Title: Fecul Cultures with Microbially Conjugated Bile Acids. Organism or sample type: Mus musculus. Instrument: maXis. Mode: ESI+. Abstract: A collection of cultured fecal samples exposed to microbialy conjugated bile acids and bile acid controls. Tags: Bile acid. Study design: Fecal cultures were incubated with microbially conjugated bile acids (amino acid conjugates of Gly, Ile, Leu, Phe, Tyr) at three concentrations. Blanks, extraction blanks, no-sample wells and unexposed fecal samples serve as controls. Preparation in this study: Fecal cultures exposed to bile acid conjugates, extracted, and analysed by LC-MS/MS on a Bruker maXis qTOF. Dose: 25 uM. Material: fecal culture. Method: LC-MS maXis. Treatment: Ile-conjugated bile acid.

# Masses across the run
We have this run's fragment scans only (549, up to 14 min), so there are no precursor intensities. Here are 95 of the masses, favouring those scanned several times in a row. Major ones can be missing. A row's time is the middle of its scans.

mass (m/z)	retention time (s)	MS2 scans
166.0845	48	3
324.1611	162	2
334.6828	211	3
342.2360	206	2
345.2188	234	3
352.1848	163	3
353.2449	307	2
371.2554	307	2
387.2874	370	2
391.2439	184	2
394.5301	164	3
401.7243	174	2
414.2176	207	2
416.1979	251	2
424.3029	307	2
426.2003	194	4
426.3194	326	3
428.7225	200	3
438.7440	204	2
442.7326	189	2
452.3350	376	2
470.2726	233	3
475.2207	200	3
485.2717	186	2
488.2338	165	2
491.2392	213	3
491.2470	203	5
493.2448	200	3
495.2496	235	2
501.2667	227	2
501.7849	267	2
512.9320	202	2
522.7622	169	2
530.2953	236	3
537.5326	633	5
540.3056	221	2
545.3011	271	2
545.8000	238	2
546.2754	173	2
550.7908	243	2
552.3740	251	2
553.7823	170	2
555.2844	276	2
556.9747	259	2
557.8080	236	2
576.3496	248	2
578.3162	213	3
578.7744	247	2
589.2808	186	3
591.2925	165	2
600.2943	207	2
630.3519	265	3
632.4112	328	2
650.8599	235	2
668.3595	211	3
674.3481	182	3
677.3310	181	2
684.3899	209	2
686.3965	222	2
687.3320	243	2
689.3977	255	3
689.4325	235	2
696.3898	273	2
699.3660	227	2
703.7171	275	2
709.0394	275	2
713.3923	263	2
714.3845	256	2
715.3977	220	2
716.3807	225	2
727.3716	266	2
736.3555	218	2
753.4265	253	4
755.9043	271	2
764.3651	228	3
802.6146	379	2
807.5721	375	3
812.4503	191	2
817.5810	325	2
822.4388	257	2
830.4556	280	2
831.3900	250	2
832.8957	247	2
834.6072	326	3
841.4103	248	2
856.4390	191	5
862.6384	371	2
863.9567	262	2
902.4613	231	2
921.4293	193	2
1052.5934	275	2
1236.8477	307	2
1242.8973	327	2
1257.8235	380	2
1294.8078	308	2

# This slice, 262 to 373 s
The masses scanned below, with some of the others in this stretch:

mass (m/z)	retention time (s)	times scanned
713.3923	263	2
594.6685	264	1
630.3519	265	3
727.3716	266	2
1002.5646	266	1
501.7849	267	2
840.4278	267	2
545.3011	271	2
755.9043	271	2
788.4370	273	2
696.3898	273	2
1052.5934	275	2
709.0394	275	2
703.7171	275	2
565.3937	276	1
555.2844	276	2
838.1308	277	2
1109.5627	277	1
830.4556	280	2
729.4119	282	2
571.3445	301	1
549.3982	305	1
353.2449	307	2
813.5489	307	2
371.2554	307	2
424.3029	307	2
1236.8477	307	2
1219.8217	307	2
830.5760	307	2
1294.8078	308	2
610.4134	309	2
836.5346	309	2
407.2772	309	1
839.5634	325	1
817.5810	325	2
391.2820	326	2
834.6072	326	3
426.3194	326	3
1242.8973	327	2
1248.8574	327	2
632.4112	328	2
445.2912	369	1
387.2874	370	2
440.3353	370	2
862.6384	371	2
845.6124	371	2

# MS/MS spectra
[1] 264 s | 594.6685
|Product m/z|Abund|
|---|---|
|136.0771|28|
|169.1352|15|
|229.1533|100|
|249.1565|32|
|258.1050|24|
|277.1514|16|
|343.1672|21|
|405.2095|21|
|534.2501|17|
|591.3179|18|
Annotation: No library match. No formula scored well.

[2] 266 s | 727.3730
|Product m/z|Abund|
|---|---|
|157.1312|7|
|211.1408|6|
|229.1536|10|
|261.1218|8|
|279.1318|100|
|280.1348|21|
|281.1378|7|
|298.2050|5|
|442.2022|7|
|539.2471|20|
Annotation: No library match. No formula scored well.

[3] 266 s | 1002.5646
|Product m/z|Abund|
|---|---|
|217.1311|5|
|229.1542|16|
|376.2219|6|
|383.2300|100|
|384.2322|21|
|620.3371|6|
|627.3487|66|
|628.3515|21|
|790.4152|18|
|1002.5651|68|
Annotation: Likely formula C52H75N9O11 ([M+H]+, ion C52H76N9O11+). Confidence 0.86.
Peak formulas, by exact mass:
1002.5651 C52H76N9O11+ (precursor)
217.1311 C13H17N2O+

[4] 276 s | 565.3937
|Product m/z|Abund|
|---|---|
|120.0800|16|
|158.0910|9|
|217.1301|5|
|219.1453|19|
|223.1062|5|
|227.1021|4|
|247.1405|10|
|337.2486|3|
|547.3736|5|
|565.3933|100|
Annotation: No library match. No formula scored well. Fragments with one fitting formula: 120.0800 C8H10N+. Possible markers: 120.0800 (phenylalanine immonium).

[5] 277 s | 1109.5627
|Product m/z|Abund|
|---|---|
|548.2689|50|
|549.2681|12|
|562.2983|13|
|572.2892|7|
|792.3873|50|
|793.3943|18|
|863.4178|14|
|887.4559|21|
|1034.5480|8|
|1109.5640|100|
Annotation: Tentative composition C57H77N10O13+. Confidence 0.69.
Chance of each structure for C57H76N10O13 [M+H]+:
CC(NC(=O)C(NC(=O)C(N)Cc1ccccc1)C(C)C)C(=O)N1CCCC1C(=O)NC(Cc1ccccc1)C(=O)N1CCCC1C(=O)NC(CCC(=O)O)C(=O)NC(C(=O)NC(Cc1ccccc1)C(=O)NCC(=O)O)C(C)C 0.14
something else 0.86

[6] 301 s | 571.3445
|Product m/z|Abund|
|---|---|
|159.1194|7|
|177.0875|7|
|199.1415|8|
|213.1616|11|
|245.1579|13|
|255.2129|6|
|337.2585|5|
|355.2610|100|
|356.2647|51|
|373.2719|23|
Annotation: Composition C30H51O10+; not identified further. This scan alone may not settle the call. Some main peaks are unassigned, so the spectrum may be mixed.

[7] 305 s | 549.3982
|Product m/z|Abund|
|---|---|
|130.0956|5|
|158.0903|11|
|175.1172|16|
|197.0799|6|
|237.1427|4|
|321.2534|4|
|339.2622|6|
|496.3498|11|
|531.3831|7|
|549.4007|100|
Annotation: [M+H]+ of C30H52N4O5; probably Arg-UDCA, CC(CCC(=O)NC(CCCNC(=N)N)C(=O)O)C1CCC2C3C(O)CC4CC(O)CCC4(C)C3CCC12C or a near isomer. Confidence 0.84.
Peak formulas, by exact mass:
549.4007 C30H53N4O5+ (precursor)
531.3831 C30H51N4O4+ loss of H2O
496.3498 C30H46N3O3+ loss of 2 H2O + NH3
321.2534 C19H33N2O2+
237.1427 C9H21N2O5+
175.1172 C6H15N4O2+
158.0903 C6H12N3O2+
130.0956 C5H12N3O+
Chance of each structure for C30H52N4O5 [M+H]+:
Arg-UDCA, CC(CCC(=O)NC(CCCNC(=N)N)C(=O)O)C1CCC2C3C(O)CC4CC(O)CCC4(C)C3CCC12C 0.26
Arg-DCA, CC(CCC(=O)NC(CCCNC(=N)N)C(=O)O)C1CCC2C3CCC4CC(O)CCC4(C)C3CC(O)C12C 0.09
Arg-HDCA, CC(CCC(=O)NC(CCCNC(=N)N)C(=O)O)C1CCC2C3CC(O)C4CC(O)CCC4(C)C3CCC12C (in silico) 0.03
something else 0.62

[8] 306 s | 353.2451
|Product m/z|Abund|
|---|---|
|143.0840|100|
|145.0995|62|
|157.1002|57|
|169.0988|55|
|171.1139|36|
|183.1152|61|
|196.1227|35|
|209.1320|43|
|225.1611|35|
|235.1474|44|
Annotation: Composition C24H33O2+; not identified further. Confidence 1.00. Likely class: Steroids and steroid derivatives.
Peak formulas, by exact mass:
235.1474 C18H19+ loss of C6H14O2
225.1611 C17H21+ loss of C7H12O2
209.1320 C16H17+ loss of C8H16O2
183.1152 C14H15+ loss of C10H18O2
171.1139 C13H15+ loss of C11H18O2
169.0988 C13H13+ loss of C11H20O2
157.1002 C12H13+ loss of C12H20O2
145.0995 C11H13+
143.0840 C11H11+

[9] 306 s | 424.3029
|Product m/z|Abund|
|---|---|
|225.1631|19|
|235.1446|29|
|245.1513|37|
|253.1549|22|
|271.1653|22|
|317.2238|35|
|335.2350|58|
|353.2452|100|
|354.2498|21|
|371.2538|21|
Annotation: Tentatively 7-Ketodeoxycholic acid, CC(CCC(=O)O)C1CCC2C3C(=O)CC4CC(O)CCC4(C)C3CC(O)C12C (C24H38O5, [M+NH4]+). Confidence 0.65. Likely class: Steroids and steroid derivatives.
Peak formulas, by exact mass:
371.2538 C24H35O3+ loss of 2 H2O + NH3
353.2452 C24H33O2+
335.2350 C24H31O+
225.1631 C17H21+
Chance of each structure for C24H38O5 [M+NH4]+:
7-Ketodeoxycholic acid, CC(CCC(=O)O)C1CCC2C3C(=O)CC4CC(O)CCC4(C)C3CC(O)C12C 0.65
something else 0.35

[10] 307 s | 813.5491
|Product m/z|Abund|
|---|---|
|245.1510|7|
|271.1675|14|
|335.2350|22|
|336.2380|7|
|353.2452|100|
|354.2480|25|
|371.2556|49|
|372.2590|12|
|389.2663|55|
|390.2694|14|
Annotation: Comes out with scan 9, and the two masses fit one molecule, C24H38O5, as [M+NH4]+ there and [2M+H]+ here. So this ion is probably C48H77O10+.
Peak formulas, by exact mass:
389.2663 C24H37O4+
371.2556 C24H35O3+
353.2452 C24H33O2+
335.2350 C24H31O+
271.1675 C18H23O2+
245.1510 C16H21O2+

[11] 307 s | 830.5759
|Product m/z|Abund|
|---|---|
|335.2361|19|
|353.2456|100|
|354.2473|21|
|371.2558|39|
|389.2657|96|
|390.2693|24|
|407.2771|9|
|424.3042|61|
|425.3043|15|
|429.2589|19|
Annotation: Elutes with scan 9, and together they fit one molecule, C24H38O5, as [M+NH4]+ there and [2M+NH4]+ here. Without that clue: [2M+NH4]+ of C24H38O5, probably 3-alpha-7-beta-12-keto, CC(CCC(=O)O)C1CCC2C3C(O)CC4CC(O)CCC4(C)C3CC(=O)C12C. Confidence 0.74. Likely class: Steroids and steroid derivatives. Another ion of the same compound would help confirm this.
Peak formulas, by exact mass:
429.2589 C26H37O5+
424.3042 C24H42NO5+
407.2771 C24H39O5+
389.2657 C24H37O4+
371.2558 C24H35O3+
353.2456 C24H33O2+

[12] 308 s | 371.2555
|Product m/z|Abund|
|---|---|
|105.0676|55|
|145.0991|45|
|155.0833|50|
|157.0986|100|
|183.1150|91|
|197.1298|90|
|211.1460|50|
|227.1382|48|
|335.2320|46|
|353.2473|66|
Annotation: Comes out with scan 11, and the two masses fit one molecule, C24H38O5, as [2M+NH4]+ there and [M+H-2H2O]+ here. The ion is then C24H35O3+.
Peak formulas, by exact mass:
353.2473 C24H33O2+ loss of H2O
335.2320 C24H31O+ loss of 2 H2O
211.1460 C16H19+ loss of C8H16O3
197.1298 C15H17+ loss of C9H18O3
183.1150 C14H15+ loss of C10H20O3
157.0986 C12H13+
155.0833 C12H11+
145.0991 C11H13+
105.0676 C8H9+

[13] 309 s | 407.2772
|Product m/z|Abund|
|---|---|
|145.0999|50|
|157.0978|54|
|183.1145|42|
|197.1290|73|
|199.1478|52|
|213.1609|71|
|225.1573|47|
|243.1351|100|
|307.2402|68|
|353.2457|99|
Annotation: Comes out with scan 11, and together they fit one molecule, C24H38O5, as [2M+NH4]+ there and [M+H]+ here. Tentative: 3-alpha-7-beta-12-keto (C24H38O5, [M+H]+), CC(CCC(=O)O)C1CCC2C3C(O)CC4CC(O)CCC4(C)C3CC(=O)C12C, or a close isomer.
Peak formulas, by exact mass:
353.2457 C24H33O2+ loss of 3 H2O
307.2402 C23H31+
213.1609 C16H21+ loss of C8H18O5
199.1478 C15H19+
197.1290 C15H17+
183.1145 C14H15+
145.0999 C11H13+

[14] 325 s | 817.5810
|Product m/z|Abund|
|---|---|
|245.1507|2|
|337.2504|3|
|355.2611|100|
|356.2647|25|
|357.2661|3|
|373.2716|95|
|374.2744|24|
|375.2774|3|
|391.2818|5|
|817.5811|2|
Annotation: Composition C48H81O10+; not identified further. Confidence 1.00. Likely class: Steroids and steroid derivatives.
Peak formulas, by exact mass:
817.5811 C48H81O10+ (precursor)
391.2818 C24H39O4+
373.2716 C24H37O3+
355.2611 C24H35O2+

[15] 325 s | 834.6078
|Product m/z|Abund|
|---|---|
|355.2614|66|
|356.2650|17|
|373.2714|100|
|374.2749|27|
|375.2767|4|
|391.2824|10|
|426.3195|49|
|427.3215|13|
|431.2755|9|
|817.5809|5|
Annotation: Composition C48H84NO10+; not identified further. Confidence 0.97.
Peak formulas, by exact mass:
817.5809 C48H81O10+ loss of NH3
431.2755 C26H39O5+
426.3195 C24H44NO5+
391.2824 C24H39O4+
373.2714 C24H37O3+
355.2614 C24H35O2+

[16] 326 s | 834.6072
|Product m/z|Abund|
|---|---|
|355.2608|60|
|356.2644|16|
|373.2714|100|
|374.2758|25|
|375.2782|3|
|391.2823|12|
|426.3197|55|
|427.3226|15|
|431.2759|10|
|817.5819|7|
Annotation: Composition C48H84NO10+; not identified further. Confidence 0.97. Likely class: Steroids and steroid derivatives.
Peak formulas, by exact mass:
817.5819 C48H81O10+ loss of NH3
431.2759 C26H39O5+
426.3197 C24H44NO5+
391.2823 C24H39O4+
373.2714 C24H37O3+
355.2608 C24H35O2+

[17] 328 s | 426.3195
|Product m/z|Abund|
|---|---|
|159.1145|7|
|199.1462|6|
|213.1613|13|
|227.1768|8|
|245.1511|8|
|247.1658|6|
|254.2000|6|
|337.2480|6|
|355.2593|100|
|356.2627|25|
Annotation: Neutral formula C24H40O5 ([M+NH4]+); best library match cholic acid, SMILES CC(CCC(=O)O)C1CCC2C3C(O)CC4CC(O)CCC4(C)C3CC(O)C12C. A positional isomer or stereoisomer could give the same spectrum.
Peak formulas, by exact mass:
355.2593 C24H35O2+
337.2480 C24H33O+
227.1768 C17H23+
213.1613 C16H21+
199.1462 C15H19+
159.1145 C12H15+

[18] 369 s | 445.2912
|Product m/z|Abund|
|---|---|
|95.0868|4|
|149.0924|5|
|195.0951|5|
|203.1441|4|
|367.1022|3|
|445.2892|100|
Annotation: Composition C25H42NaO5+; not identified further. Another ion of the same compound would help confirm this.

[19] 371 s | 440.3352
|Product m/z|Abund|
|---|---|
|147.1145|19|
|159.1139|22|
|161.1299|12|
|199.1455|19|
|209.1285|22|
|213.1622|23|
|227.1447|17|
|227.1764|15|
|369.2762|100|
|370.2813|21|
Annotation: [M+NH4]+ of C25H42O5; probably Cholic Acid, Methyl Ester, COC(=O)CCC(C)C1CCC2C3C(O)CC4CC(O)CCC4(C)C3CC(O)C12C or a near isomer. Confidence 0.83. Likely class: Steroids and steroid derivatives.
Peak formulas, by exact mass:
369.2762 C25H37O2+
227.1764 C17H23+
213.1622 C16H21+
209.1285 C16H17+
199.1455 C15H19+
161.1299 C12H17+
159.1139 C12H15+
147.1145 C11H15+
Chance of each structure for C25H42O5 [M+NH4]+:
Cholic Acid, Methyl Ester, COC(=O)CCC(C)C1CCC2C3C(O)CC4CC(O)CCC4(C)C3CC(O)C12C 0.08
COC(=O)CCC(C)C1CC(O)C2C3C(O)CC4CC(O)CCC4(C)C3CCC12C 0.06
something else 0.86

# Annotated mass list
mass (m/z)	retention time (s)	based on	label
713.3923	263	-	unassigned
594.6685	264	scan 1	unassigned
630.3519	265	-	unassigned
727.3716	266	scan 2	unassigned
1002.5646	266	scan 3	probably C52H75N9O11 [M+H]+
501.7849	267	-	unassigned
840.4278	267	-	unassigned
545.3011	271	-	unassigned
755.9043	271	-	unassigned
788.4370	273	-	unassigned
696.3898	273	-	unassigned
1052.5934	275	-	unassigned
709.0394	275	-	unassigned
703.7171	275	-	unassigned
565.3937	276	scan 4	unassigned
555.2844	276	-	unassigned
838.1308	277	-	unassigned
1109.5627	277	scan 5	tentatively C57H77N10O13+
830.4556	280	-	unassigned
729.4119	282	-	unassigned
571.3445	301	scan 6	probably C30H51O10+ (the spectrum may be mixed)
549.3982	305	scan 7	likely Arg-UDCA or an isomer, C30H52N4O5 [M+H]+
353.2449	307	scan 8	C24H33O2+
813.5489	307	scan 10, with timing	probably [2M+H]+ of the molecule that gives 830.5760 (likely 3-alpha-7-beta-12-keto)
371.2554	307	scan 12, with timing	probably [M+H-2H2O]+ of the molecule that gives 830.5760 (likely 3-alpha-7-beta-12-keto)
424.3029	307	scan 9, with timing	tentatively 7-Ketodeoxycholic acid, C24H38O5 [M+NH4]+, though it may just be [M+NH4]+ of the molecule that gives 830.5760 (likely 3-alpha-7-beta-12-keto)
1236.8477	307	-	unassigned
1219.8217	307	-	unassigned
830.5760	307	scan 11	likely 3-alpha-7-beta-12-keto, C24H38O5 [2M+NH4]+
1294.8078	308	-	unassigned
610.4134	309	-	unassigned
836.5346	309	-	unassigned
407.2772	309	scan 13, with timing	probably [M+H]+ of the molecule that gives 830.5760 (likely 3-alpha-7-beta-12-keto)
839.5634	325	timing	probably [2M+Na]+ of the molecule that gives 426.3194 (putatively cholic acid)
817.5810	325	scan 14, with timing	probably [2M+H]+ of the molecule that gives 426.3194 (putatively cholic acid)
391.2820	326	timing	probably [M+H-H2O]+ of the molecule that gives 426.3194 (putatively cholic acid)
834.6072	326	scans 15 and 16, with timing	probably [2M+NH4]+ of the molecule that gives 426.3194 (putatively cholic acid)
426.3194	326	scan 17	putatively cholic acid, C24H40O5 [M+NH4]+
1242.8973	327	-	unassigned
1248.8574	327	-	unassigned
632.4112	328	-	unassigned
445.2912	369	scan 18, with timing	probably [M+Na]+ of the molecule that gives 440.3353 (likely Cholic Acid, Methyl Ester or an isomer)
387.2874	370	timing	probably [M+H-2H2O]+ of the molecule that gives 440.3353 (likely Cholic Acid, Methyl Ester or an isomer)
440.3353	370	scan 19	likely Cholic Acid, Methyl Ester or an isomer, C25H42O5 [M+NH4]+
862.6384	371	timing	probably [2M+NH4]+ of the molecule that gives 440.3353 (likely Cholic Acid, Methyl Ester or an isomer)
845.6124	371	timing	probably [2M+H]+ of the molecule that gives 440.3353 (likely Cholic Acid, Methyl Ester or an isomer)

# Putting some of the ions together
- At 307 s, 4 masses probably come from one molecule, likely 3-alpha-7-beta-12-keto (C24H38O5): 830.5760 [2M+NH4]+, 407.2772 [M+H]+, 371.2554 [M+H-2H2O]+ and 813.5489 [2M+H]+.
- At 326 s, 5 masses probably come from one molecule, putatively cholic acid (C24H40O5): 426.3194 [M+NH4]+, 391.2820 [M+H-H2O]+, 817.5810 [2M+H]+, 839.5634 [2M+Na]+ and 834.6072 [2M+NH4]+.
- At 370 s, 5 masses probably come from one molecule, likely Cholic Acid, Methyl Ester or an isomer (C25H42O5): 440.3353 [M+NH4]+, 445.2912 [M+Na]+, 387.2874 [M+H-2H2O]+, 845.6124 [2M+H]+ and 862.6384 [2M+NH4]+.